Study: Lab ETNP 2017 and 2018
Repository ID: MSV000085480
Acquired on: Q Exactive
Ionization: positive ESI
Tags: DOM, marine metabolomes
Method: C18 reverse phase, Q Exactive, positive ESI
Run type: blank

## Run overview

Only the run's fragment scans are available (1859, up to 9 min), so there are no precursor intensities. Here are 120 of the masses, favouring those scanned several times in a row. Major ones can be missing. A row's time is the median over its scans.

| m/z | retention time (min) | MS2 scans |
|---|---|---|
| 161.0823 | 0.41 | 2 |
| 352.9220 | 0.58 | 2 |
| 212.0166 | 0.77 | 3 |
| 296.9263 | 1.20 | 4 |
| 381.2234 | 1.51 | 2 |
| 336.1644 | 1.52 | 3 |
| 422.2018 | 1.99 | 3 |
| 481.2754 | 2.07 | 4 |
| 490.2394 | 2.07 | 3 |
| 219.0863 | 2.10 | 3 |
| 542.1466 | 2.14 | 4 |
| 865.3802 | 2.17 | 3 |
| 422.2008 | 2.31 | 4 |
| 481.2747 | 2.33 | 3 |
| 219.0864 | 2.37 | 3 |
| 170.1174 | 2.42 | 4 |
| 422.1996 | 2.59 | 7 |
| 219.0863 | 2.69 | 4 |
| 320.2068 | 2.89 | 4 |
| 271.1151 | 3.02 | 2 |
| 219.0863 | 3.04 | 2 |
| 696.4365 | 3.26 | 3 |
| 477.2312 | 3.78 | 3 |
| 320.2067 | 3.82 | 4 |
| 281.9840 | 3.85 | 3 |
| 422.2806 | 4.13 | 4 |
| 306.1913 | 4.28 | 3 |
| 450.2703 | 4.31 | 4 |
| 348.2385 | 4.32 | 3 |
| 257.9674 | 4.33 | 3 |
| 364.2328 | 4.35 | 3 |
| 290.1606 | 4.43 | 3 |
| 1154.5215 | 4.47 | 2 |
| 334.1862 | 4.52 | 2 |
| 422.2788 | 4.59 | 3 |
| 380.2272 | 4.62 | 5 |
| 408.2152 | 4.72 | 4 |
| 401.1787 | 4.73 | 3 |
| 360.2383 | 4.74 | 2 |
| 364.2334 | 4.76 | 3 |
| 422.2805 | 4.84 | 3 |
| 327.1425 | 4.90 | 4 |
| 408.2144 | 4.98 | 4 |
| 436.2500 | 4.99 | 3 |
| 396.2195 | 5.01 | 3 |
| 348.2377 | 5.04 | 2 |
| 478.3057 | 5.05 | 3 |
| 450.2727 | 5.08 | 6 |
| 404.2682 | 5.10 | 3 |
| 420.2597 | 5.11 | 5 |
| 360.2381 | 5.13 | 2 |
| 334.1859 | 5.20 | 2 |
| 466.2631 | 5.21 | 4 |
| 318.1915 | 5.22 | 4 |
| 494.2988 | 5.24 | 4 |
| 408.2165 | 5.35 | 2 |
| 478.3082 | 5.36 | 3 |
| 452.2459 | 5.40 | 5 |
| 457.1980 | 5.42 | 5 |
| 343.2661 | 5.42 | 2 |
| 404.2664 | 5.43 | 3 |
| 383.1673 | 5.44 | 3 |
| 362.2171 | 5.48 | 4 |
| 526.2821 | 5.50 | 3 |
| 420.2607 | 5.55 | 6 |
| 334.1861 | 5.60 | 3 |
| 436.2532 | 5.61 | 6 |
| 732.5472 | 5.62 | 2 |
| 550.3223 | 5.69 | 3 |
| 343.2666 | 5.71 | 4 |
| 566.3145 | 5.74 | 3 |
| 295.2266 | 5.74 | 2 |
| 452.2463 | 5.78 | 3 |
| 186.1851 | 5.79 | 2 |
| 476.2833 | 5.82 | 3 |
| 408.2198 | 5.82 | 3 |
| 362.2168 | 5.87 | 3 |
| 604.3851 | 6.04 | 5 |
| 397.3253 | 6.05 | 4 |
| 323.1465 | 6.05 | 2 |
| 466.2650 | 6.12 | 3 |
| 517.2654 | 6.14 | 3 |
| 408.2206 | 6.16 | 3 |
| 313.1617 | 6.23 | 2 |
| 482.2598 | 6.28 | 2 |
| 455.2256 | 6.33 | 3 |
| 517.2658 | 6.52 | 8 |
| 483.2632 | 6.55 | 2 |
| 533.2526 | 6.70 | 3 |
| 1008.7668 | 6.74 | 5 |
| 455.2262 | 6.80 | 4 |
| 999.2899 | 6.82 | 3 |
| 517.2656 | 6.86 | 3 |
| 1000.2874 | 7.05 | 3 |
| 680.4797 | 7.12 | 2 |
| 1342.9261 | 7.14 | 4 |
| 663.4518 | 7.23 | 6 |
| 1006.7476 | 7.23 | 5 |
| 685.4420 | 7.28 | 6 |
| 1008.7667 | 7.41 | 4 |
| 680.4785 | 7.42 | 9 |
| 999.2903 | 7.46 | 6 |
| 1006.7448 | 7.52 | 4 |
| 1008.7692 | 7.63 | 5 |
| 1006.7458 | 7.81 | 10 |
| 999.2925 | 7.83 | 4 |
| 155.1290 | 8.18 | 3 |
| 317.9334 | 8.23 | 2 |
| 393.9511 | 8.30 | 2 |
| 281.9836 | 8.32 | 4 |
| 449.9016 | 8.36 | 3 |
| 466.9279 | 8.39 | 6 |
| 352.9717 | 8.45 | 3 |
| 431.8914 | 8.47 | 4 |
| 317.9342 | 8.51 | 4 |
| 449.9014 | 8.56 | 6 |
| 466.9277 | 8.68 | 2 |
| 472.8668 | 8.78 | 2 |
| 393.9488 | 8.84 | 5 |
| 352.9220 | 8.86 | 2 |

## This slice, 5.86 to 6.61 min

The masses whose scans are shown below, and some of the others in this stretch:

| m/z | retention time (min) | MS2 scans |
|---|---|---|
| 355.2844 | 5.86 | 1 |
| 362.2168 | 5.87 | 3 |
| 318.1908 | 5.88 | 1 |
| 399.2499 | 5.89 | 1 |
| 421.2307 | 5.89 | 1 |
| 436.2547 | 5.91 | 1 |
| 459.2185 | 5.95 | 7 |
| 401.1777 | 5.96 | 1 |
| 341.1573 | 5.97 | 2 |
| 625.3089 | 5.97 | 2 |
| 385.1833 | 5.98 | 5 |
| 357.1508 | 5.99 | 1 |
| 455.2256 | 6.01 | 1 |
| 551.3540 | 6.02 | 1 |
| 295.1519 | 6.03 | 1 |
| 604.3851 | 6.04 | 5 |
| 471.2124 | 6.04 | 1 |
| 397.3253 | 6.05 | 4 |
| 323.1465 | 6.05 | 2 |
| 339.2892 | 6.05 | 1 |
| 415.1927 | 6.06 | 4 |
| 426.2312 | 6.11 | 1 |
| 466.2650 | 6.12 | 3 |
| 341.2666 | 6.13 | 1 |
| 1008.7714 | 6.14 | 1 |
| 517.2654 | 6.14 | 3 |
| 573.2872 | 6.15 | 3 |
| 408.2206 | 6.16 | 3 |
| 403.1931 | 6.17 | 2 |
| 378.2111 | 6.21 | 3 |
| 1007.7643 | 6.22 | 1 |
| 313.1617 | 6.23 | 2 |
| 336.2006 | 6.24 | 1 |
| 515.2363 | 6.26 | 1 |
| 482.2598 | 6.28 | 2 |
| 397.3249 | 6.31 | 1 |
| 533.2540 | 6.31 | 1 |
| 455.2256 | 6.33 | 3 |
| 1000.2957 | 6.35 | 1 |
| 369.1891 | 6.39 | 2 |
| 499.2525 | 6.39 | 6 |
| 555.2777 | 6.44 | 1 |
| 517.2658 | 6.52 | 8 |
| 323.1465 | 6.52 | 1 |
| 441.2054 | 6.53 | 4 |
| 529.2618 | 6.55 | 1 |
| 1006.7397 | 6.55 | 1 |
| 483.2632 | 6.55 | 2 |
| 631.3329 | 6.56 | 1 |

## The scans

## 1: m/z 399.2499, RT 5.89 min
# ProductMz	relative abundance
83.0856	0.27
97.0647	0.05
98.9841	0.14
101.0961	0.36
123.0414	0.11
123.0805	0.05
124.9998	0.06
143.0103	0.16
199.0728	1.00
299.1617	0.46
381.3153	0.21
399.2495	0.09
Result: Level 3: C18H39O7P | [M+H]+ | Tri(butoxyethyl)phosphate or isomer | CCCCOCCOP(=O)(OCCOCCCC)OCCOCCCC.
Fragment ions:
83.0856 C6H11+
98.9841 H4O4P+
101.0961 C6H13O+
124.9998 C2H6O4P+
143.0103 C2H8O5P+
199.0728 C6H16O5P+
299.1617 C12H28O6P+ (C6H12O lost)
399.2495 precursor

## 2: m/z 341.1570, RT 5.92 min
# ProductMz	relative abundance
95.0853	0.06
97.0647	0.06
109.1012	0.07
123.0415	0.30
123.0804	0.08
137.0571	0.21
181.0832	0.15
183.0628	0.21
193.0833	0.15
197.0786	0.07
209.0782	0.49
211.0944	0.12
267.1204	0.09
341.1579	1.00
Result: C15H26NaO7+; most likely C15H26O7 as [M+Na]+. No structure assigned.
Fragment ions:
95.0853 C7H11+
97.0647 C6H9O+
109.1012 C8H13+
123.0415 C5H8NaO2+
137.0571 C6H10NaO2+
181.0832 C8H14NaO3+ (C7H12O4 lost)
183.0628 C7H12NaO4+ (C8H14O3 lost)
193.0833 C9H14NaO3+ (C6H12O4 lost)
197.0786 C8H14NaO4+ (C7H12O3 lost)
209.0782 C9H14NaO4+ (C6H12O3 lost)
211.0944 C9H16NaO4+ (C6H10O3 lost)
267.1204 C12H20NaO5+ (C3H6O2 lost)
341.1579 precursor

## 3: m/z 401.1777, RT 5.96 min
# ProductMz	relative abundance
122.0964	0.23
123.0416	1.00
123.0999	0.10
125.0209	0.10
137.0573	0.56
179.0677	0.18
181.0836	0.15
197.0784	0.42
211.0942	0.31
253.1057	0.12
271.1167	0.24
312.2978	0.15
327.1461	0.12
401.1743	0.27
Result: C17H30NaO9+; most likely C17H30O9 as [M+Na]+. No structure assigned.
Fragment ions:
123.0416 C5H8NaO2+
125.0209 C4H6NaO3+
137.0573 C6H10NaO2+
179.0677 C8H12NaO3+
181.0836 C8H14NaO3+
197.0784 C8H14NaO4+
211.0942 C9H16NaO4+ (C8H14O5 lost)
253.1057 C11H18NaO5+ (C6H12O4 lost)
271.1167 C13H19O6+
401.1743 precursor

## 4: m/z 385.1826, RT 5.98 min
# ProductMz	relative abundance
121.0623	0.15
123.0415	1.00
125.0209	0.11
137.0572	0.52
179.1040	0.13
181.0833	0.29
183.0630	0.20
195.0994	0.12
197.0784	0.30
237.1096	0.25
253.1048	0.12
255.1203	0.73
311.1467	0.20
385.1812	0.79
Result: Tentative formulas, best first: C17H30NaO8+ 0.17. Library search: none.

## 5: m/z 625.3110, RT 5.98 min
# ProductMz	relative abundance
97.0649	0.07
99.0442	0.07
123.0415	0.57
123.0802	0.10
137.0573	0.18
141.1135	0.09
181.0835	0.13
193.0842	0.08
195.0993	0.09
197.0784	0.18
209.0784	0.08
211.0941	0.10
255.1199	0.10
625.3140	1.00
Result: Tentative composition C34H50KO8+. This ion alone may not settle the call.

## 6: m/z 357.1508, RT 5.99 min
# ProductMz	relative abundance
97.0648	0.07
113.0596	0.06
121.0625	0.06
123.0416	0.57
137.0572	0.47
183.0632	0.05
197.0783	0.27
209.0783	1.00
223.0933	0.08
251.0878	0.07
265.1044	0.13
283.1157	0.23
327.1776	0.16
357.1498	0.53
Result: By mass alone: 113.0596 C6H9O2+, 97.0648 C6H9O+. Tentative formulas, best first: C15H26NaO8+ 0.08. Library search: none.

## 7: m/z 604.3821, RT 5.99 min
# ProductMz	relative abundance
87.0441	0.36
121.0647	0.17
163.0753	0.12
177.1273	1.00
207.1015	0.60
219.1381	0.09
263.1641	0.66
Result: [M+NH4]+ of C34H50O8, probably Cc1cc(CCC(=O)OCCOCCOCCOC(=O)CCc2cc(C)c(O)c(C(C)(C)C)c2)cc(C(C)(C)C)c1O.
Possible structures for C34H50O8 [M+NH4]+ (probability):
Cc1cc(CCC(=O)OCCOCCOCCOC(=O)CCc2cc(C)c(O)c(C(C)(C)C)c2)cc(C(C)(C)C)c1O (0.71)
not listed (0.29)
Fragment ions:
87.0441 C4H7O2+
121.0647 C8H9O+
163.0753 C10H11O2+
177.1273 C12H17O+ from *Cc1cc(C)c(O)c(C(C)(C)C)c1
207.1015 C12H15O3+
219.1381 C14H19O2+ from *C(=O)CCc1cc(C)c(O)c(C(C)(C)C)c1
263.1641 C16H23O3+ from *CCOC(=O)CCc1cc(C)c(O)c(C(C)(C)C)c1

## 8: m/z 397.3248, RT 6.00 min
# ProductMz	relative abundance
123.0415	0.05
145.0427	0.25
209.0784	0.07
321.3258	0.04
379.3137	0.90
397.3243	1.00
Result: Mass differences fit H2O to 379.3137. Tentative formulas, best first: C23H45N2OS+ 0.46. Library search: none.

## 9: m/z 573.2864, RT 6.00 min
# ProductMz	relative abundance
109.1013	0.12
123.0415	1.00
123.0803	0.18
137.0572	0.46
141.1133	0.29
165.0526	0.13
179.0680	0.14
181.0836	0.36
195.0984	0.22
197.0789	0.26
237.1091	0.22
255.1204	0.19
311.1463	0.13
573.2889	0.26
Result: By mass alone: 141.1133 C6H13N4+, 109.1013 C8H13+. Formula: undetermined. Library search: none.

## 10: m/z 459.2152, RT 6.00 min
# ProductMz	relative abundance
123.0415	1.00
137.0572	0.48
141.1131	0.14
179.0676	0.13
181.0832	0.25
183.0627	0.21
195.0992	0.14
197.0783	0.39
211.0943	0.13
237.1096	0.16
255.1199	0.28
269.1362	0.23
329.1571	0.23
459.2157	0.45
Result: Reads as magnesium adduct ion (MgC16H38N3O8Cl+).

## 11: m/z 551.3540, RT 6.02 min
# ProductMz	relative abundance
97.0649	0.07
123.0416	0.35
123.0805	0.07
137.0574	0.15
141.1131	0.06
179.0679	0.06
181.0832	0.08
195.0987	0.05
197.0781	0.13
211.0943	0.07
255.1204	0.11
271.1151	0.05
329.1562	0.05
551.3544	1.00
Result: By mass alone: 141.1131 C6H13N4+, 97.0649 C6H9O+. Formula: undetermined. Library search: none.

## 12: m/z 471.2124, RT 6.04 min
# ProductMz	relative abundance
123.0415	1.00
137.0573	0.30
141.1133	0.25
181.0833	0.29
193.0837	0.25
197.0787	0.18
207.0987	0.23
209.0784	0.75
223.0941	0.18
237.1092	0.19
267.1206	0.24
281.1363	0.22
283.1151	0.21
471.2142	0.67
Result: By mass alone: 141.1133 C6H13N4+. Tentative formulas, best first: C21H37NaO8P+ 0.13. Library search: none.

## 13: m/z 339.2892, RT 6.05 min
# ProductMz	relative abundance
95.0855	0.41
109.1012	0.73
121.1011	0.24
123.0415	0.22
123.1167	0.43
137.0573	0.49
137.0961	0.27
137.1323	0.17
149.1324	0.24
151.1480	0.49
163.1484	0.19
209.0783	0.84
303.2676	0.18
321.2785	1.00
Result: Ion formula C21H39O3+; adduct and structure open.
Fragment ions:
95.0855 C7H11+
109.1012 C8H13+
121.1011 C9H13+
123.1167 C9H15+
137.0961 C9H13O+
137.1323 C10H17+
149.1324 C11H17+ (C10H22O3 lost)
151.1480 C11H19+ (C10H20O3 lost)
163.1484 C12H19+ (C9H20O3 lost)
303.2676 C21H35O+ (2 H2O lost)
321.2785 C21H37O2+ (H2O lost)

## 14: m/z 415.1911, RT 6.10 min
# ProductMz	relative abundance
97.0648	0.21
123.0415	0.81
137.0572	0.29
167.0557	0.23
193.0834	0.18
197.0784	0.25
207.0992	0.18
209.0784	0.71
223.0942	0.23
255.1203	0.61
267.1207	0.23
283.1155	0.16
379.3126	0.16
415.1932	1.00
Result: By mass alone: 97.0648 C6H9O+. Formula: undetermined. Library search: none.

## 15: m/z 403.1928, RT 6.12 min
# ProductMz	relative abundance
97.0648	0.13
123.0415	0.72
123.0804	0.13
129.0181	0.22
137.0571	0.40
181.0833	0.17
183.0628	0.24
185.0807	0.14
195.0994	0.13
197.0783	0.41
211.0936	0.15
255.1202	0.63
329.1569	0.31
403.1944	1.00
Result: Tentative composition C17H32NaO9+.
Fragment ions:
97.0648 C6H9O+
123.0415 C5H8NaO2+
129.0181 C5H5O4+
137.0571 C6H10NaO2+
181.0833 C8H14NaO3+
183.0628 C7H12NaO4+
185.0807 C9H13O4+
195.0994 C9H16NaO3+
197.0783 C8H14NaO4+
211.0936 C9H16NaO4+ (C8H16O5 lost)
255.1202 C11H20NaO5+ (C6H12O4 lost)
329.1569 C14H26NaO7+ (C3H6O2 lost)
403.1944 precursor

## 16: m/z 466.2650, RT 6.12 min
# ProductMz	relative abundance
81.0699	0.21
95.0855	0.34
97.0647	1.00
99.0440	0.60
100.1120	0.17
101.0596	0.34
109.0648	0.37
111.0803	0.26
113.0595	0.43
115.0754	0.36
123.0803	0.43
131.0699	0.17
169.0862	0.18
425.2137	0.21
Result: C21H40NO10+; most likely C21H36O10 as [M+NH4]+. No structure assigned.
Fragment ions:
81.0699 C6H9+
95.0855 C7H11+
97.0647 C6H9O+
99.0440 C5H7O2+
101.0596 C5H9O2+
109.0648 C7H9O+
111.0803 C7H11O+
113.0595 C6H9O2+
115.0754 C6H11O2+
131.0699 C6H11O3+
169.0862 C9H13O3+

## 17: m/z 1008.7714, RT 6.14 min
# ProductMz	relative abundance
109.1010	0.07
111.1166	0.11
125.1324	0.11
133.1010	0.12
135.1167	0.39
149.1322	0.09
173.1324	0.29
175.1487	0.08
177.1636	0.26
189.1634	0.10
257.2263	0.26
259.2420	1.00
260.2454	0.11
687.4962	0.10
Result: By mass alone: 173.1324 C13H17+, 149.1322 C11H17+, 135.1167 C10H15+, 133.1010 C10H13+, 125.1324 C9H17+, 111.1166 C8H15+, 109.1010 C8H13+. Formula: undetermined. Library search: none.

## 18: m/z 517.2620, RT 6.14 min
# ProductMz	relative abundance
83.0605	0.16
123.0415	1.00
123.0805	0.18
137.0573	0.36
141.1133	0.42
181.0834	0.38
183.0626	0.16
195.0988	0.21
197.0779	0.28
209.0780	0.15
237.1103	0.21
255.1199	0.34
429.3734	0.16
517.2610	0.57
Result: Tentative composition C23H42NaO11+. This ion alone may not settle the call.
Fragment ions:
123.0415 C5H8NaO2+
137.0573 C6H10NaO2+
181.0834 C8H14NaO3+
183.0626 C7H12NaO4+
195.0988 C9H16NaO3+
197.0779 C8H14NaO4+
209.0780 C9H14NaO4+
237.1103 C11H18NaO4+
255.1199 C11H20NaO5+
517.2610 precursor

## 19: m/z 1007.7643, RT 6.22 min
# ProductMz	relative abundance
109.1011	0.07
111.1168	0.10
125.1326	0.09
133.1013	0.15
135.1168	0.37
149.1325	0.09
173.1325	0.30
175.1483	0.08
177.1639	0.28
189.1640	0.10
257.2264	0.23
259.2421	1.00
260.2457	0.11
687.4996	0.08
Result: By mass alone: 173.1325 C13H17+, 149.1325 C11H17+, 135.1168 C10H15+, 133.1013 C10H13+, 125.1326 C9H17+, 111.1168 C8H15+, 109.1011 C8H13+. Formula: undetermined. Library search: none.

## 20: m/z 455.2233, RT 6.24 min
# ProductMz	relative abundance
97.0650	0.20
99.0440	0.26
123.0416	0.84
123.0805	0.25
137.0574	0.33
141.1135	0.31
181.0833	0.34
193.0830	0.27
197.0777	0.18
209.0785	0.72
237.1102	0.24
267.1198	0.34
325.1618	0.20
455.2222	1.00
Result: By mass alone: 141.1135 C6H13N4+, 99.0440 C5H7O2+, 97.0650 C6H9O+. Formula: undetermined. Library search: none.

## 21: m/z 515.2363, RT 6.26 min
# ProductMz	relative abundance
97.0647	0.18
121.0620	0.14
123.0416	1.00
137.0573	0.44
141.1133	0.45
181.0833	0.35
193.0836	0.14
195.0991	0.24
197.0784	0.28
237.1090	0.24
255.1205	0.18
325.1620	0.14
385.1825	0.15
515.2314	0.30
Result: By mass alone: 141.1133 C6H13N4+, 97.0647 C6H9O+. Formula: undetermined. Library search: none.

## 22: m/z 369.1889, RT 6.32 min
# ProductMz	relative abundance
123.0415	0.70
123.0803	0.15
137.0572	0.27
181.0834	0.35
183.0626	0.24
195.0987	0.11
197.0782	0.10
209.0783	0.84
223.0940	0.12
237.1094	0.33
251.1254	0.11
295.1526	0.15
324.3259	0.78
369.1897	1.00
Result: C17H30NaO7+; most likely C17H30O7 as [M+Na]+. No structure assigned.
Fragment ions:
123.0415 C5H8NaO2+
137.0572 C6H10NaO2+
181.0834 C8H14NaO3+ (C9H16O4 lost)
183.0626 C7H12NaO4+ (C10H18O3 lost)
195.0987 C9H16NaO3+ (C8H14O4 lost)
197.0782 C8H14NaO4+ (C9H16O3 lost)
209.0783 C9H14NaO4+ (C8H16O3 lost)
223.0940 C10H16NaO4+ (C7H14O3 lost)
237.1094 C11H18NaO4+ (C6H12O3 lost)
251.1254 C12H20NaO4+ (C5H10O3 lost)
295.1526 C14H24NaO5+ (C3H6O2 lost)
369.1897 precursor

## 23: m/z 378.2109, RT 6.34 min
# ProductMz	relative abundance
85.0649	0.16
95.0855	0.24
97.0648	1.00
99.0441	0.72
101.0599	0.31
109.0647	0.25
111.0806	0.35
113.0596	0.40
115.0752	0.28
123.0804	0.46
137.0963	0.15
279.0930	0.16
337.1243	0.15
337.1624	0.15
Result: Tentative composition C17H32NO8+. A better scan would help confirm this.
Possible structures for C17H28O8 [M+NH4]+ (probability):
C(OCC(COCC1CO1)(COCC1CO1)COCC1CO1)C1CO1 (0.20)
not listed (0.80)
Fragment ions:
85.0649 C5H9O+
95.0855 C7H11+
97.0648 C6H9O+
99.0441 C5H7O2+
101.0599 C5H9O2+
109.0647 C7H9O+
111.0806 C7H11O+
113.0596 C6H9O2+
115.0752 C6H11O2+
137.0963 C9H13O+

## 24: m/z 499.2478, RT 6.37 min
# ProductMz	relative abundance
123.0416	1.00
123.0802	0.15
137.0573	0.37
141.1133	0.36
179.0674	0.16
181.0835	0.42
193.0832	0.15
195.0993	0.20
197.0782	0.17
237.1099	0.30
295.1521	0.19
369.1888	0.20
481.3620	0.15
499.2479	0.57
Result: By mass alone: 141.1133 C6H13N4+. Formula: undetermined. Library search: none.

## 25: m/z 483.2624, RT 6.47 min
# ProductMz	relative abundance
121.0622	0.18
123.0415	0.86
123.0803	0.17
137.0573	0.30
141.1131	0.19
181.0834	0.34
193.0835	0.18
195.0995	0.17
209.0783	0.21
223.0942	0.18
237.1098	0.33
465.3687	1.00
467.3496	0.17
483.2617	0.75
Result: By mass alone: 141.1131 C6H13N4+. Formula: undetermined. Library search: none.

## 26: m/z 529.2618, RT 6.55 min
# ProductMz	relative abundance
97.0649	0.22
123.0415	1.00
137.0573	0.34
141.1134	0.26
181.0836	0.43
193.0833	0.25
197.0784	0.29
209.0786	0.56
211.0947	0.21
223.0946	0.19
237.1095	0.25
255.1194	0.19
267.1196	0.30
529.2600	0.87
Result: By mass alone: 141.1134 C6H13N4+, 97.0649 C6H9O+. Tentative formulas, best first: C24H42NaO11+ 0.28. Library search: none.

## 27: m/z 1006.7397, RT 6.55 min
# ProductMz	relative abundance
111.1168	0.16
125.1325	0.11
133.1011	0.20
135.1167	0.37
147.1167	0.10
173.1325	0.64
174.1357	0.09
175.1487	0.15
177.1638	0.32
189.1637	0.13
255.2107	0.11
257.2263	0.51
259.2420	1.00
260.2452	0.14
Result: By mass alone: 173.1325 C13H17+, 147.1167 C11H15+, 135.1167 C10H15+, 133.1011 C10H13+, 125.1325 C9H17+, 111.1168 C8H15+. Formula: undetermined. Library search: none.

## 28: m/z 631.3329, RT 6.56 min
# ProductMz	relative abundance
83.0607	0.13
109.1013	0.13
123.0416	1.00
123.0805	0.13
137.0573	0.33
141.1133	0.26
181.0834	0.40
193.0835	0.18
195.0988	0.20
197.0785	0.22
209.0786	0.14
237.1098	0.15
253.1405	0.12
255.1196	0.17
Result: By mass alone: 141.1133 C6H13N4+, 109.1013 C8H13+, 83.0607 C4H7N2+. Formula: undetermined. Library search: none.

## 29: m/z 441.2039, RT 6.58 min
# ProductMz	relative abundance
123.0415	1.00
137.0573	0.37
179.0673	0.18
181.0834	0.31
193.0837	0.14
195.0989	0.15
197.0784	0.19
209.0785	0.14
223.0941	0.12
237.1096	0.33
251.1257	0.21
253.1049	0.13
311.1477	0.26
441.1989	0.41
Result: Reads as magnesium adduct ion (MgC17H34N2O8Na+).

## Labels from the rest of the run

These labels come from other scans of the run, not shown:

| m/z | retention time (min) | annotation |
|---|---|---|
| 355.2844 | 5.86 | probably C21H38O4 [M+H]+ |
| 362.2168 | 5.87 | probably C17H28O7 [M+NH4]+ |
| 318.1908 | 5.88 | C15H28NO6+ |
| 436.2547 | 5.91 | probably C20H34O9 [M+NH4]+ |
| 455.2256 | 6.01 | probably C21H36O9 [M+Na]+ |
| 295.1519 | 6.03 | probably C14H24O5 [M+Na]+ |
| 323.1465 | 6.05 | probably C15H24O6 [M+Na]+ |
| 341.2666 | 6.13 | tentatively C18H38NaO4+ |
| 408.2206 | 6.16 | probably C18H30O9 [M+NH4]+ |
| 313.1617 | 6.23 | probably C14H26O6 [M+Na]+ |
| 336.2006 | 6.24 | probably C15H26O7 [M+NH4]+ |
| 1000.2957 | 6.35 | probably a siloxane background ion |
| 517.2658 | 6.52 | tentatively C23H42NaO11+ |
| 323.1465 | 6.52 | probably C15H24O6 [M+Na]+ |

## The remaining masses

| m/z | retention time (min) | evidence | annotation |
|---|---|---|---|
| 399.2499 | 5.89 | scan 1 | tentatively Tri(butoxyethyl)phosphate or an isomer, C18H39O7P [M+H]+, usually a lab contaminant |
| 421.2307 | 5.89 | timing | probably [M+Na]+ of the molecule that gives 399.2499 (tentatively Tri(butoxyethyl)phosphate or an isomer), usually a lab contaminant |
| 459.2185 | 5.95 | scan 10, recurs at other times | probably a magnesium adduct ion (perhaps background, or a peak's tail) |
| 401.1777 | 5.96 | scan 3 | probably C17H30O9 [M+Na]+ |
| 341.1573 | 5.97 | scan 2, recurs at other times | probably C15H26O7 [M+Na]+ (perhaps background, or a peak's tail) |
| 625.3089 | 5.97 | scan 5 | tentatively C34H50KO8+ |
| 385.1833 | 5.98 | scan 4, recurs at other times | unassigned (perhaps background, or a peak's tail) |
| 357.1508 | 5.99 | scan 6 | unassigned |
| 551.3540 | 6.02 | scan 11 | unassigned |
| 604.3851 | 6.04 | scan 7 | likely Cc1cc(CCC(=O)OCCOCCOCCOC(=O)CCc2cc(C)c(O)c(C(C)(C)C)c2)cc(C(C)(C)C)c1O, C34H50O8 [M+NH4]+, usually a lab contaminant |
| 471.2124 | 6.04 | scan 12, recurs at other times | unassigned (perhaps background, or a peak's tail) |
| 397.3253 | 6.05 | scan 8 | unassigned |
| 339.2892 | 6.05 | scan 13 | C21H39O3+ |
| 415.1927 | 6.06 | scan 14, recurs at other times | unassigned (perhaps background, or a peak's tail) |
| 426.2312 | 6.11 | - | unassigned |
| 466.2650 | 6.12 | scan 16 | probably C21H36O10 [M+NH4]+ |
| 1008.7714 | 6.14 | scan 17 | unassigned |
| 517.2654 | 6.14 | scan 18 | tentatively C23H42NaO11+ |
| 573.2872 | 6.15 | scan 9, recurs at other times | unassigned (perhaps background, or a peak's tail) |
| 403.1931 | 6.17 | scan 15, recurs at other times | tentatively C17H32NaO9+ (perhaps background, or a peak's tail) |
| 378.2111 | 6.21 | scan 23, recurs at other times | tentatively C17H32NO8+ (perhaps background, or a peak's tail) |
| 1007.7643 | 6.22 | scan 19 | unassigned |
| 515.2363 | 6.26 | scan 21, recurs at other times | unassigned (perhaps background, or a peak's tail) |
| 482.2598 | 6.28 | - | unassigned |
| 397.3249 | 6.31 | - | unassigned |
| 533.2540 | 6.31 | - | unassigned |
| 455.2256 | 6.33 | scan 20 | unassigned |
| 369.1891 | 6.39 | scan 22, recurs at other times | probably C17H30O7 [M+Na]+ (perhaps background, or a peak's tail) |
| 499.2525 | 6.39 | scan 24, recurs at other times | unassigned (perhaps background, or a peak's tail) |
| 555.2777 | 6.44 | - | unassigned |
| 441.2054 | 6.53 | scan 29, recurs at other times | probably a magnesium adduct ion (perhaps background, or a peak's tail) |
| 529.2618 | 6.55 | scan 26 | unassigned |
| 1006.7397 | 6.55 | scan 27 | unassigned |
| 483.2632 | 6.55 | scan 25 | unassigned |
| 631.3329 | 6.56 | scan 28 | unassigned |

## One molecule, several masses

- At 5.89 min, 2 masses probably come from one molecule, tentatively Tri(butoxyethyl)phosphate or an isomer (C18H39O7P), usually a lab contaminant: 399.2499 [M+H]+ and 421.2307 [M+Na]+.